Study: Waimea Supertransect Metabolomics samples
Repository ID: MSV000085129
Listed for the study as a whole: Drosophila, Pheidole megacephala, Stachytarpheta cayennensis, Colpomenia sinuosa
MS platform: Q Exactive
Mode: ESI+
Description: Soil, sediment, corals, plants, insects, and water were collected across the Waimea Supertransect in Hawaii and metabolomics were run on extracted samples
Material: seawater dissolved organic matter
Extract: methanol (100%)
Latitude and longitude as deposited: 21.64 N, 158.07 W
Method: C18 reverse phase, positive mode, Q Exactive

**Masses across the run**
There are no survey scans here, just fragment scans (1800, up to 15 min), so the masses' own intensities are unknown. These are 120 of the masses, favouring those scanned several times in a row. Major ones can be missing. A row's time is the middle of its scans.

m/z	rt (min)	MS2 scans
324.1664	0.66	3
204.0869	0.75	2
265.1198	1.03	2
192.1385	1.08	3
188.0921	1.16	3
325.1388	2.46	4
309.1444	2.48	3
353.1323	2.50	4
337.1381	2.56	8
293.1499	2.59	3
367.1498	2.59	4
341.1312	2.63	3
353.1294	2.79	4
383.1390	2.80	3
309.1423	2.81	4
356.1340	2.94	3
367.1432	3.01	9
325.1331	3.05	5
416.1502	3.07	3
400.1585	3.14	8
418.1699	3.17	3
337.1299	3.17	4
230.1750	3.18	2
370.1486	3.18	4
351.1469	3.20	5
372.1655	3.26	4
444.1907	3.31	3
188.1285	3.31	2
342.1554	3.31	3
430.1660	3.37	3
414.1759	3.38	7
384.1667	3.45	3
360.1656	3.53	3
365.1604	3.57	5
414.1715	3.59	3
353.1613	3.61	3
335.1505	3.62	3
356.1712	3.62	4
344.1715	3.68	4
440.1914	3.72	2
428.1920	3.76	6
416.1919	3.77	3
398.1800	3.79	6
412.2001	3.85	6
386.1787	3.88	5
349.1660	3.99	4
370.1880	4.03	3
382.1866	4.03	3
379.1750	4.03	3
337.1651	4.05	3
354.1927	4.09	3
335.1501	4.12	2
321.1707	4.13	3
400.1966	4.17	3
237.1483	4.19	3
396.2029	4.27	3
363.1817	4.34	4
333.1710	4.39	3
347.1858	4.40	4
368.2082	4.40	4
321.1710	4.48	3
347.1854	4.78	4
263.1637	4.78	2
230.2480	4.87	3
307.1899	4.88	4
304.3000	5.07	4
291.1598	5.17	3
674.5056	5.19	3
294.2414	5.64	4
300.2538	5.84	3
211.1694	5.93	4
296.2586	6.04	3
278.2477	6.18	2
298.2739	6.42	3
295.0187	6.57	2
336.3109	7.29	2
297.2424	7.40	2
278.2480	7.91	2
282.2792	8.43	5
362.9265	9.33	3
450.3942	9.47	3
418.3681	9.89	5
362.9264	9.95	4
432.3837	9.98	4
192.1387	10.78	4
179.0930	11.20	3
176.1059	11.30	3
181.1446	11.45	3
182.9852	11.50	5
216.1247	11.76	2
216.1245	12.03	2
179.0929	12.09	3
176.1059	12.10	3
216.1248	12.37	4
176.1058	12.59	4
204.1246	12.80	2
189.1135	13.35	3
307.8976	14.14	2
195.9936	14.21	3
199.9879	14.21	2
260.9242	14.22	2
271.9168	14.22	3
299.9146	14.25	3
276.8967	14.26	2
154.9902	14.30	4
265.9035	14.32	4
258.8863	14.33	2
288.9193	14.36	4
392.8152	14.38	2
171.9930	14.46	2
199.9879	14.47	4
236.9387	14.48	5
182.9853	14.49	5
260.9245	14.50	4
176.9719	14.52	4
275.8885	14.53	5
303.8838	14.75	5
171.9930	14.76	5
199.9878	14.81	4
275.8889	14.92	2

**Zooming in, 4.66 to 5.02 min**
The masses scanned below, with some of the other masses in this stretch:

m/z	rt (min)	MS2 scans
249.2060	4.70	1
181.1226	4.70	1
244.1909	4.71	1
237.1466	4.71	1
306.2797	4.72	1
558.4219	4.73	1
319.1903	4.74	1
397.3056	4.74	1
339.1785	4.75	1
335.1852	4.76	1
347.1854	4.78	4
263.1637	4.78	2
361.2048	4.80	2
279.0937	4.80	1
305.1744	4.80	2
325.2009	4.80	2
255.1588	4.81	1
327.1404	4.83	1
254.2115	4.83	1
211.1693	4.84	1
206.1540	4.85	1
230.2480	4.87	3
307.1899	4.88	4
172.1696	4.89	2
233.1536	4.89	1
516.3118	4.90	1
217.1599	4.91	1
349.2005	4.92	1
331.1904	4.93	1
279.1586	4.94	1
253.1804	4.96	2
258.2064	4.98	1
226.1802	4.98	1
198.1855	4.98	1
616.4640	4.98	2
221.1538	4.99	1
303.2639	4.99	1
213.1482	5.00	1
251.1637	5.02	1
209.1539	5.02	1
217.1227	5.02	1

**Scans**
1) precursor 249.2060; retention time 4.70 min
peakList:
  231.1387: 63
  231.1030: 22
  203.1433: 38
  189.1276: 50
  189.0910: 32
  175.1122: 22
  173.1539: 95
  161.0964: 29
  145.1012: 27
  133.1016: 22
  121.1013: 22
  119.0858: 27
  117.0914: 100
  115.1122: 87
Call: Ion C13H29O4+, likely [M+H]+ of C13H28O4; structure open.
Assigned peaks:
115.1122 = C7H15O+
117.0914 = C6H13O2+
119.0858 = C9H11+
121.1013 = C9H13+
133.1016 = C10H13+
173.1539 = C10H21O2+ (C3H8O2 lost)

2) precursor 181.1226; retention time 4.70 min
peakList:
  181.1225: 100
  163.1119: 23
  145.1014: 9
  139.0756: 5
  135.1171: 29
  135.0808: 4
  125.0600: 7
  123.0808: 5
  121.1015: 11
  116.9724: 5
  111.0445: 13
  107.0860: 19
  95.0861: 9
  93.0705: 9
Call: Level 2: Dihydroactinidiolide | C11H16O2 | [M+H]+ | CC1(C)CCCC2(C)OC(=O)C=C12. (Benzofurans).
Assigned peaks:
93.0705 = C7H9+ (C4H8O2 lost)
95.0861 = C7H11+ (C4H6O2 lost)
107.0860 = C8H11+ (C3H6O2 lost)
111.0445 = C6H7O2+ (C5H10 lost)
121.1015 = C9H13+ (C2H4O2 lost)
123.0808 = C8H11O+ (C3H6O lost)
125.0600 = C7H9O2+ (C4H8 lost)
135.1171 = C10H15+ (CH2O2 lost)
139.0756 = C8H11O2+ (C3H6 lost)
145.1014 = C11H13+ (2 H2O lost)
163.1119 = C11H15O+ (H2O lost)
181.1225 = precursor

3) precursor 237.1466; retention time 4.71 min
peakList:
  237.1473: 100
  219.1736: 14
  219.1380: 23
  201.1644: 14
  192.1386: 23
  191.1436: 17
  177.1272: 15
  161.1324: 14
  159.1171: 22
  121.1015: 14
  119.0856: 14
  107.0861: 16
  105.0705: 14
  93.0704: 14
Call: Ion C12H22NaO3+, likely [M+Na]+ of C12H22O3; structure open. Another ion of the same compound would help confirm this.
Assigned peaks:
93.0704 = C7H9+
105.0705 = C8H9+
107.0861 = C8H11+
119.0856 = C9H11+
121.1015 = C9H13+
159.1171 = C12H15+
161.1324 = C12H17+
177.1272 = C12H17O+
237.1473 = precursor

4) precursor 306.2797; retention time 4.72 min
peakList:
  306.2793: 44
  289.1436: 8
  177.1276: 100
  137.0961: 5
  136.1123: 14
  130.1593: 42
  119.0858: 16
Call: Ion C20H36NO+, likely [M+H]+ of C20H35NO; structure open. Likely class: Benzene and substituted derivatives.
Chance of each structure for C20H35NO [M+H]+:
0.34 2-tert-butyl-6-[(dibutylamino)methyl]-4-methylphenol, CCCCN(CCCC)Cc1cc(C)cc(C(C)(C)C)c1O
0.04 2-tert-butyl-4-[(dibutylamino)methyl]-6-methylphenol, CCCCN(CCCC)Cc1cc(C)c(O)c(C(C)(C)C)c1
0.62 not listed
Assigned peaks:
119.0858 = C9H11+
130.1593 = C8H20N+
136.1123 = C9H14N+
137.0961 = C9H13O+
177.1276 = C12H17O+
306.2793 = precursor

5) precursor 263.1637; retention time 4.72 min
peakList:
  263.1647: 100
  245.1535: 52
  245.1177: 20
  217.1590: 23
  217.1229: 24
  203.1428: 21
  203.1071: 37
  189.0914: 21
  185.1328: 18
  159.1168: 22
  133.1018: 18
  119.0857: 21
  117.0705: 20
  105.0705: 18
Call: Level 3: related to the [M+H]+ ion of parthenolide, C=C1C(=O)OC2C1CCC(C)=CCCC1(C)OC21, with +CH2 (+14.0157 Da). 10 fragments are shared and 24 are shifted. That gives C16H22O3 ([M+H]+). The scaffold is a hypothesis.
Assigned peaks:
105.0705 = C8H9+
117.0705 = C9H9+
119.0857 = C9H11+
133.1018 = C10H13+
159.1168 = C12H15+
185.1328 = C14H17+ (C2H6O3 lost)
189.0914 = C12H13O2+ (C4H10O lost)
203.1071 = C13H15O2+ (C3H8O lost)
203.1428 = C14H19O+ (C2H4O2 lost)
217.1229 = C14H17O2+ (C2H6O lost)
217.1590 = C15H21O+ (CH2O2 lost)
245.1535 = C16H21O2+ (H2O lost)
263.1647 = precursor

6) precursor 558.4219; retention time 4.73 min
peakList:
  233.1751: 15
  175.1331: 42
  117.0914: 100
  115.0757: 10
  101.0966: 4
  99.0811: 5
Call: [M+NH4]+ of C27H56O10; best candidate, uncertain: PPG (9), CC(O)COC(C)COC(C)COC(C)COC(C)COC(C)COC(C)COC(C)COC(C)CO. Likely class: Organooxygen compounds.
Chance of each structure for C27H56O10 [M+NH4]+:
0.56 PPG (9), CC(O)COC(C)COC(C)COC(C)COC(C)COC(C)COC(C)COC(C)COC(C)CO
0.44 not listed
Assigned peaks:
99.0811 = C6H11O+
101.0966 = C6H13O+
115.0757 = C6H11O2+
117.0914 = C6H13O2+
175.1331 = C9H19O3+
233.1751 = C12H25O4+

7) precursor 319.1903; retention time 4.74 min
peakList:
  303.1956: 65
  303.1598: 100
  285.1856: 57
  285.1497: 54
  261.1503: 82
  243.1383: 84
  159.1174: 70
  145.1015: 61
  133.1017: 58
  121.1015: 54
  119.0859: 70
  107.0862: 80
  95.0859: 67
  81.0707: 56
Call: Ion C19H27O4+, likely [M+H]+ of C19H26O4; structure open.
Assigned peaks:
81.0707 = C6H9+
95.0859 = C7H11+
107.0862 = C8H11+
119.0859 = C9H11+
121.1015 = C9H13+
133.1017 = C10H13+
145.1015 = C11H13+
159.1174 = C12H15+
243.1383 = C16H19O2+ (C3H8O2 lost)
261.1503 = C16H21O3+ (C3H6O lost)
285.1497 = C18H21O3+
303.1598 = C18H23O4+ (CH4 lost)

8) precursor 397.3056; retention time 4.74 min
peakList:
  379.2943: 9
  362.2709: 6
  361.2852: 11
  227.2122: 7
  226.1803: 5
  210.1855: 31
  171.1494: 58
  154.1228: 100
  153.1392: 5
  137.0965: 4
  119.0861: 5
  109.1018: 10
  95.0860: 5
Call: Ion C22H41N2O4+, likely [M+H]+ of C22H40N2O4; structure open.
Chance of each structure for C22H40N2O4 [M+H]+:
0.11 NC(=O)CC1(CNC(=O)CCCCCCCCCCCC(=O)O)CCCCC1 (in silico)
0.89 not listed
Assigned peaks:
95.0860 = C7H11+
109.1018 = C8H13+
119.0861 = C9H11+
137.0965 = C9H13O+
153.1392 = C9H17N2+
154.1228 = C9H16NO+
171.1494 = C9H19N2O+
210.1855 = C13H24NO+
226.1803 = C13H24NO2+
227.2122 = C13H27N2O+
361.2852 = C22H37N2O2+ (2 H2O lost)
362.2709 = C22H36NO3+ (H2O + NH3 lost)

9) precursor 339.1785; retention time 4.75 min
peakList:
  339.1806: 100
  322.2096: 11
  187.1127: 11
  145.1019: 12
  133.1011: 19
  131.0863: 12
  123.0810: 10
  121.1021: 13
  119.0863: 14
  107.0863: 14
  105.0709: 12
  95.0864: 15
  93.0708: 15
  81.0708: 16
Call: The ion is C18H27O6+. Another ion of the same compound would help confirm this.
Assigned peaks:
81.0708 = C6H9+
93.0708 = C7H9+
95.0864 = C7H11+
105.0709 = C8H9+
107.0863 = C8H11+
119.0863 = C9H11+
121.1021 = C9H13+
123.0810 = C8H11O+
131.0863 = C10H11+
133.1011 = C10H13+
145.1019 = C11H13+
187.1127 = C13H15O+
339.1806 = precursor

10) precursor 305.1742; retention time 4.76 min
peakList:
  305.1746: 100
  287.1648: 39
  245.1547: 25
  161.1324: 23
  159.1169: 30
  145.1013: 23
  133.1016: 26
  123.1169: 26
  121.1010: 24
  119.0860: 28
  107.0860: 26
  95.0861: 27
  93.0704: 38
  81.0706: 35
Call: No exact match. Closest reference: parthenolide, C=C1C(=O)OC2C1CCC(C)=CCCC1(C)OC21 ([M+H]+ 249.1485), shifted by +56.0262 (+C3H4O). 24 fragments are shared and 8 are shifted. Ion C18H25O4+, neutral C18H24O4. The link is tentative.
Assigned peaks:
81.0706 = C6H9+
93.0704 = C7H9+
95.0861 = C7H11+
107.0860 = C8H11+
119.0860 = C9H11+
121.1010 = C9H13+
133.1016 = C10H13+
145.1013 = C11H13+
159.1169 = C12H15+
161.1324 = C12H17+
245.1547 = C16H21O2+ (C2H4O2 lost)
287.1648 = C18H23O3+ (H2O lost)
305.1746 = precursor

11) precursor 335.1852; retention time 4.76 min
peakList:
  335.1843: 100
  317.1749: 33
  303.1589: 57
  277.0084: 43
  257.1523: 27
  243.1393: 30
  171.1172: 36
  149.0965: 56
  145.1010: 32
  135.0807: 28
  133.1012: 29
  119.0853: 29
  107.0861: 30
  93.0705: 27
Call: The ion is C19H27O5+.
Assigned peaks:
93.0705 = C7H9+
107.0861 = C8H11+
119.0853 = C9H11+
133.1012 = C10H13+
135.0807 = C9H11O+
145.1010 = C11H13+
149.0965 = C10H13O+
171.1172 = C13H15+
243.1393 = C16H19O2+ (C3H8O3 lost)
303.1589 = C18H23O4+ (CH4O lost)
317.1749 = C19H25O4+ (H2O lost)
335.1843 = precursor

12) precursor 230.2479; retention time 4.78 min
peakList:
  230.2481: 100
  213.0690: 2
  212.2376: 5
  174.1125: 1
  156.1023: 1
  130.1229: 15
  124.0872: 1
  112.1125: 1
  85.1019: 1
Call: Ion C14H32NO+, likely [M+H]+ of C14H31NO; structure open.
Assigned peaks:
85.1019 = C6H13+
112.1125 = C7H14N+
130.1229 = C7H16NO+
212.2376 = C14H30N+ (H2O lost)
230.2481 = precursor

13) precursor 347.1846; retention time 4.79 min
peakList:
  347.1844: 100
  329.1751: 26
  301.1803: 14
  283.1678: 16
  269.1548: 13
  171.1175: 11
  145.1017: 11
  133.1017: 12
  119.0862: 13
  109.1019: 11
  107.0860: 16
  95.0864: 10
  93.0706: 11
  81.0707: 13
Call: The ion is C20H27O5+.
Assigned peaks:
81.0707 = C6H9+
93.0706 = C7H9+
95.0864 = C7H11+
107.0860 = C8H11+
109.1019 = C8H13+
119.0862 = C9H11+
133.1017 = C10H13+
145.1017 = C11H13+
171.1175 = C13H15+
269.1548 = C18H21O2+ (C2H6O3 lost)
301.1803 = C19H25O3+ (CH2O2 lost)
329.1751 = C20H25O4+ (H2O lost)
347.1844 = precursor

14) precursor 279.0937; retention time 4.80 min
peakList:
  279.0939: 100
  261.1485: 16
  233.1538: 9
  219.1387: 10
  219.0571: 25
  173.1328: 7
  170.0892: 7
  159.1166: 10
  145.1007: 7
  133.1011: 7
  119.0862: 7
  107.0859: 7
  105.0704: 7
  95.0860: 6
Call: The ion is C18H16OP+.

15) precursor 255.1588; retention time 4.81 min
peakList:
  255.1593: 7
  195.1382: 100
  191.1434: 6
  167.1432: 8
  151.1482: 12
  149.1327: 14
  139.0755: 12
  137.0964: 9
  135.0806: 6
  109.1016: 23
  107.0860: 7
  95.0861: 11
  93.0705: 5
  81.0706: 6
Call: Ion C12H24NaO4+, likely [M+Na]+ of C12H24O4; structure open.
Assigned peaks:
81.0706 = C6H9+
93.0705 = C7H9+
95.0861 = C7H11+
107.0860 = C8H11+
109.1016 = C8H13+
135.0806 = C9H11O+
137.0964 = C9H13O+
139.0755 = C8H11O2+
149.1327 = C11H17+
151.1482 = C11H19+
167.1432 = C11H19O+
195.1382 = C12H19O2+
255.1593 = precursor

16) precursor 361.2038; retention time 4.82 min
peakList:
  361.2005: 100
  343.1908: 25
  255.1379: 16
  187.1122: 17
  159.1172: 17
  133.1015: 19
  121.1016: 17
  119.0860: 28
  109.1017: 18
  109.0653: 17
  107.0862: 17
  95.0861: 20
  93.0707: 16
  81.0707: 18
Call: The ion is C21H29O5+. A better scan would help confirm this.
Assigned peaks:
81.0707 = C6H9+
93.0707 = C7H9+
95.0861 = C7H11+
107.0862 = C8H11+
109.0653 = C7H9O+
109.1017 = C8H13+
119.0860 = C9H11+
121.1016 = C9H13+
133.1015 = C10H13+
159.1172 = C12H15+
187.1122 = C13H15O+
255.1379 = C17H19O2+
343.1908 = C21H27O4+ (H2O lost)
361.2005 = precursor

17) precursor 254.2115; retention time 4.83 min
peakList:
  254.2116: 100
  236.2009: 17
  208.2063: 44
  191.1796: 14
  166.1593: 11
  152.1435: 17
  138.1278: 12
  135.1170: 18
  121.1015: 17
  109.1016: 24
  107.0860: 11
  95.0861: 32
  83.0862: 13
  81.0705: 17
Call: The ion is C15H28NO2+.
Assigned peaks:
81.0705 = C6H9+
83.0862 = C6H11+
95.0861 = C7H11+
107.0860 = C8H11+
109.1016 = C8H13+
121.1015 = C9H13+
135.1170 = C10H15+
138.1278 = C9H16N+
152.1435 = C10H18N+
166.1593 = C11H20N+ (C4H8O2 lost)
191.1796 = C14H23+ (CH5NO2 lost)
208.2063 = C14H26N+ (CH2O2 lost)
236.2009 = C15H26NO+ (H2O lost)
254.2116 = precursor

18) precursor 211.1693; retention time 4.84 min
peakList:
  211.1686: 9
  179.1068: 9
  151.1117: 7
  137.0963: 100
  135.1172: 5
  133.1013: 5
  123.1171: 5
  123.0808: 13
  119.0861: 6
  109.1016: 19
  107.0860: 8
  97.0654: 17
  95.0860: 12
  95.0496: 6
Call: The ion is C13H23O2+.
Assigned peaks:
95.0496 = C6H7O+
95.0860 = C7H11+
97.0654 = C6H9O+
107.0860 = C8H11+
109.1016 = C8H13+
123.0808 = C8H11O+ (C5H12O lost)
123.1171 = C9H15+ (C4H8O2 lost)
133.1013 = C10H13+
135.1172 = C10H15+ (C3H8O2 lost)
137.0963 = C9H13O+ (C4H10O lost)
151.1117 = C10H15O+ (C3H8O lost)
211.1686 = precursor

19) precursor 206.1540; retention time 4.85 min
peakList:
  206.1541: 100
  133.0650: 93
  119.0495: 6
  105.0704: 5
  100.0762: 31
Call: Ion C13H20NO+, likely [M+H]+ of C13H19NO; structure open. Likely class: Benzene and substituted derivatives.
Assigned peaks:
100.0762 = C5H10NO+
105.0704 = C8H9+
119.0495 = C8H7O+ (C5H13N lost)
133.0650 = C9H9O+ (C4H11N lost)
206.1541 = precursor

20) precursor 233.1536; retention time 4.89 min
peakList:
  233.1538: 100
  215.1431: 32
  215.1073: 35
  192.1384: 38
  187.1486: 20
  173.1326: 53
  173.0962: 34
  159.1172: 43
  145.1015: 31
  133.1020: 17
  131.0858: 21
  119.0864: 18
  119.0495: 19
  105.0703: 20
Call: The ion is C15H21O2+.
Assigned peaks:
105.0703 = C8H9+
119.0495 = C8H7O+
119.0864 = C9H11+
131.0858 = C10H11+
133.1020 = C10H13+
145.1015 = C11H13+ (C4H8O2 lost)
159.1172 = C12H15+ (C3H6O2 lost)
173.0962 = C12H13O+ (C3H8O lost)
173.1326 = C13H17+ (C2H4O2 lost)
187.1486 = C14H19+ (CH2O2 lost)
215.1431 = C15H19O+ (H2O lost)
233.1538 = precursor

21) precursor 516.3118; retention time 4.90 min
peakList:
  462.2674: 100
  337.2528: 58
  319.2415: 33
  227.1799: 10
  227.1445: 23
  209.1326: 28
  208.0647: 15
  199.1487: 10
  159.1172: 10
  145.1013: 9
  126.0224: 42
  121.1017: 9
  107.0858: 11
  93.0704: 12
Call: Best ion formula, uncertain: C26H47NO7P+. A better scan would help confirm this.
Assigned peaks:
93.0704 = C7H9+
107.0858 = C8H11+
121.1017 = C9H13+
145.1013 = C11H13+
159.1172 = C12H15+
199.1487 = C15H19+
209.1326 = C16H17+
227.1445 = C16H19O+
227.1799 = C17H23+

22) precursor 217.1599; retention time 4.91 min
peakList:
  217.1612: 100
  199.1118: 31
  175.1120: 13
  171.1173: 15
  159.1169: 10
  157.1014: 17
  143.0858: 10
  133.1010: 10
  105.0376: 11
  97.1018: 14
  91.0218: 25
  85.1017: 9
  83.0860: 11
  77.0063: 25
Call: Mass differences fit C2H6O to 171.1173. Low-mass fragments fit 171.1173 C13H15+, 159.1169 C12H15+, 157.1014 C12H13+, 143.0858 C11H11+, 133.1010 C10H13+, 97.1018 C7H13+, 85.1017 C6H13+, 83.0860 C6H11+. No formula scored well. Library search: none.

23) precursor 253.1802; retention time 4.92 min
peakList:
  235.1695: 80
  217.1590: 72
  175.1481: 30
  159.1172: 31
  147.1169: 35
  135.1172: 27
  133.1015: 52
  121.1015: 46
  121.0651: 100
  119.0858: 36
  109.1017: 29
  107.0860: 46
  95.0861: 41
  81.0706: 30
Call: Ion C15H25O3+, likely [M+H]+ of C15H24O3; structure open.
Assigned peaks:
81.0706 = C6H9+
95.0861 = C7H11+
107.0860 = C8H11+
109.1017 = C8H13+
119.0858 = C9H11+
121.0651 = C8H9O+
121.1015 = C9H13+
133.1015 = C10H13+
135.1172 = C10H15+
147.1169 = C11H15+
159.1172 = C12H15+
175.1481 = C13H19+ (C2H6O3 lost)
217.1590 = C15H21O+ (2 H2O lost)
235.1695 = C15H23O2+ (H2O lost)

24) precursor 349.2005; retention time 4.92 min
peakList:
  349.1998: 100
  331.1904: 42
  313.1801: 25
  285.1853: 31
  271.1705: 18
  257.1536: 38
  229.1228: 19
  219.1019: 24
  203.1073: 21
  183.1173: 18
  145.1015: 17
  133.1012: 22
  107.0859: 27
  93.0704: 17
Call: The ion is C20H29O5+.
Assigned peaks:
93.0704 = C7H9+
107.0859 = C8H11+
133.1012 = C10H13+
145.1015 = C11H13+
183.1173 = C14H15+
203.1073 = C13H15O2+
219.1019 = C13H15O3+
229.1228 = C15H17O2+
257.1536 = C17H21O2+ (C3H8O3 lost)
271.1705 = C18H23O2+ (C2H6O3 lost)
285.1853 = C19H25O2+ (CH2O2 + H2O lost)
313.1801 = C20H25O3+ (2 H2O lost)
331.1904 = C20H27O4+ (H2O lost)
349.1998 = precursor

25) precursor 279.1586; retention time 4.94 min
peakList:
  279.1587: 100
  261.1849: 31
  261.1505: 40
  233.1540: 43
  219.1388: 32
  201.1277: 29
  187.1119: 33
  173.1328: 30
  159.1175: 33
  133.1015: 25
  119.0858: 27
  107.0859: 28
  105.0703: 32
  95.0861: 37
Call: Best ion formula, uncertain: C14H24NaO4+.
Assigned peaks:
95.0861 = C7H11+
105.0703 = C8H9+
107.0859 = C8H11+
119.0858 = C9H11+
133.1015 = C10H13+
159.1175 = C12H15+
173.1328 = C13H17+
187.1119 = C13H15O+
201.1277 = C14H17O+
219.1388 = C14H19O2+
279.1587 = precursor

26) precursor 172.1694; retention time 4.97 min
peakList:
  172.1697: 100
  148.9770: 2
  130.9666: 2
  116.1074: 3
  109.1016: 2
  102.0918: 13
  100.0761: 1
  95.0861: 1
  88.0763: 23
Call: The ion is C10H22NO+.
Assigned peaks:
88.0763 = C4H10NO+ (C6H12 lost)
95.0861 = C7H11+
100.0761 = C5H10NO+ (C5H12 lost)
102.0918 = C5H12NO+ (C5H10 lost)
109.1016 = C8H13+
116.1074 = C6H14NO+ (C4H8 lost)
172.1697 = precursor

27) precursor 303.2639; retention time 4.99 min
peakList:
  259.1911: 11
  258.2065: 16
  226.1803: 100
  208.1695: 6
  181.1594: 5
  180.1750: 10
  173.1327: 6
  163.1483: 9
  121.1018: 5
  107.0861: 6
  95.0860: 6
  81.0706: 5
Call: Best ion formula, uncertain: C16H35N2O3+.
Assigned peaks:
81.0706 = C6H9+
95.0860 = C7H11+
107.0861 = C8H11+
121.1018 = C9H13+
163.1483 = C12H19+
208.1695 = C13H22NO+
226.1803 = C13H24NO2+
258.2065 = C14H28NO3+ (C2H7N lost)

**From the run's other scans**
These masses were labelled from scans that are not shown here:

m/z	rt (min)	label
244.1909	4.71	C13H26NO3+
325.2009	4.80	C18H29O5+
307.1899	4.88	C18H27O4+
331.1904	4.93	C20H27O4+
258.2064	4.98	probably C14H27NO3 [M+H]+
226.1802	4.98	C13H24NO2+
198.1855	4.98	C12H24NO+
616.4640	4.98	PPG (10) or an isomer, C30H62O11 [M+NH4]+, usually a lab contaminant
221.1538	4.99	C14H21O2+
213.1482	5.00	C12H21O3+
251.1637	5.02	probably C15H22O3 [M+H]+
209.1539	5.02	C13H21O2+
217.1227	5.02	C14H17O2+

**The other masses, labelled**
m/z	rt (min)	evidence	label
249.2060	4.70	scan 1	probably C13H28O4 [M+H]+
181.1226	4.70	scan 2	putatively Dihydroactinidiolide, C11H16O2 [M+H]+
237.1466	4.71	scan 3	probably C12H22O3 [M+Na]+
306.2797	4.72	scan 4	probably C20H35NO [M+H]+
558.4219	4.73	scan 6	tentatively PPG (9), C27H56O10 [M+NH4]+, usually a lab contaminant
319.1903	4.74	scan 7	probably C19H26O4 [M+H]+
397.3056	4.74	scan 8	probably C22H40N2O4 [M+H]+
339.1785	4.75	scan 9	probably C18H27O6+
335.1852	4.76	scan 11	C19H27O5+
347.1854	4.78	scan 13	C20H27O5+
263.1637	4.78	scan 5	probably C16H22O3 [M+H]+
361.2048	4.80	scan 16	probably C21H29O5+
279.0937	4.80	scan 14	probably C18H16OP+
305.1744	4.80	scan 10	probably C18H24O4 [M+H]+
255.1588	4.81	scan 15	probably C12H24O4 [M+Na]+
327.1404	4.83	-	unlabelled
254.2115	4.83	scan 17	C15H28NO2+
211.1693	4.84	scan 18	C13H23O2+
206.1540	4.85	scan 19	probably C13H19NO [M+H]+
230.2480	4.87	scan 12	probably C14H31NO [M+H]+
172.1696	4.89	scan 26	C10H22NO+
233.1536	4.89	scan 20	C15H21O2+
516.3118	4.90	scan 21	tentatively C26H47NO7P+
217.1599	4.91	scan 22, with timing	probably [M+H-2H2O]+ of the molecule that gives 253.1804 (C15H24O3)
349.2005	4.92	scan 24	C20H29O5+
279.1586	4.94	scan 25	tentatively C14H24NaO4+
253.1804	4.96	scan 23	probably C15H24O3 [M+H]+
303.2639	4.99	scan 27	tentatively C16H35N2O3+

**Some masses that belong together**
- At 4.96 min, 2 masses probably come from one molecule, C15H24O3: 253.1804 [M+H]+ and 217.1599 [M+H-2H2O]+.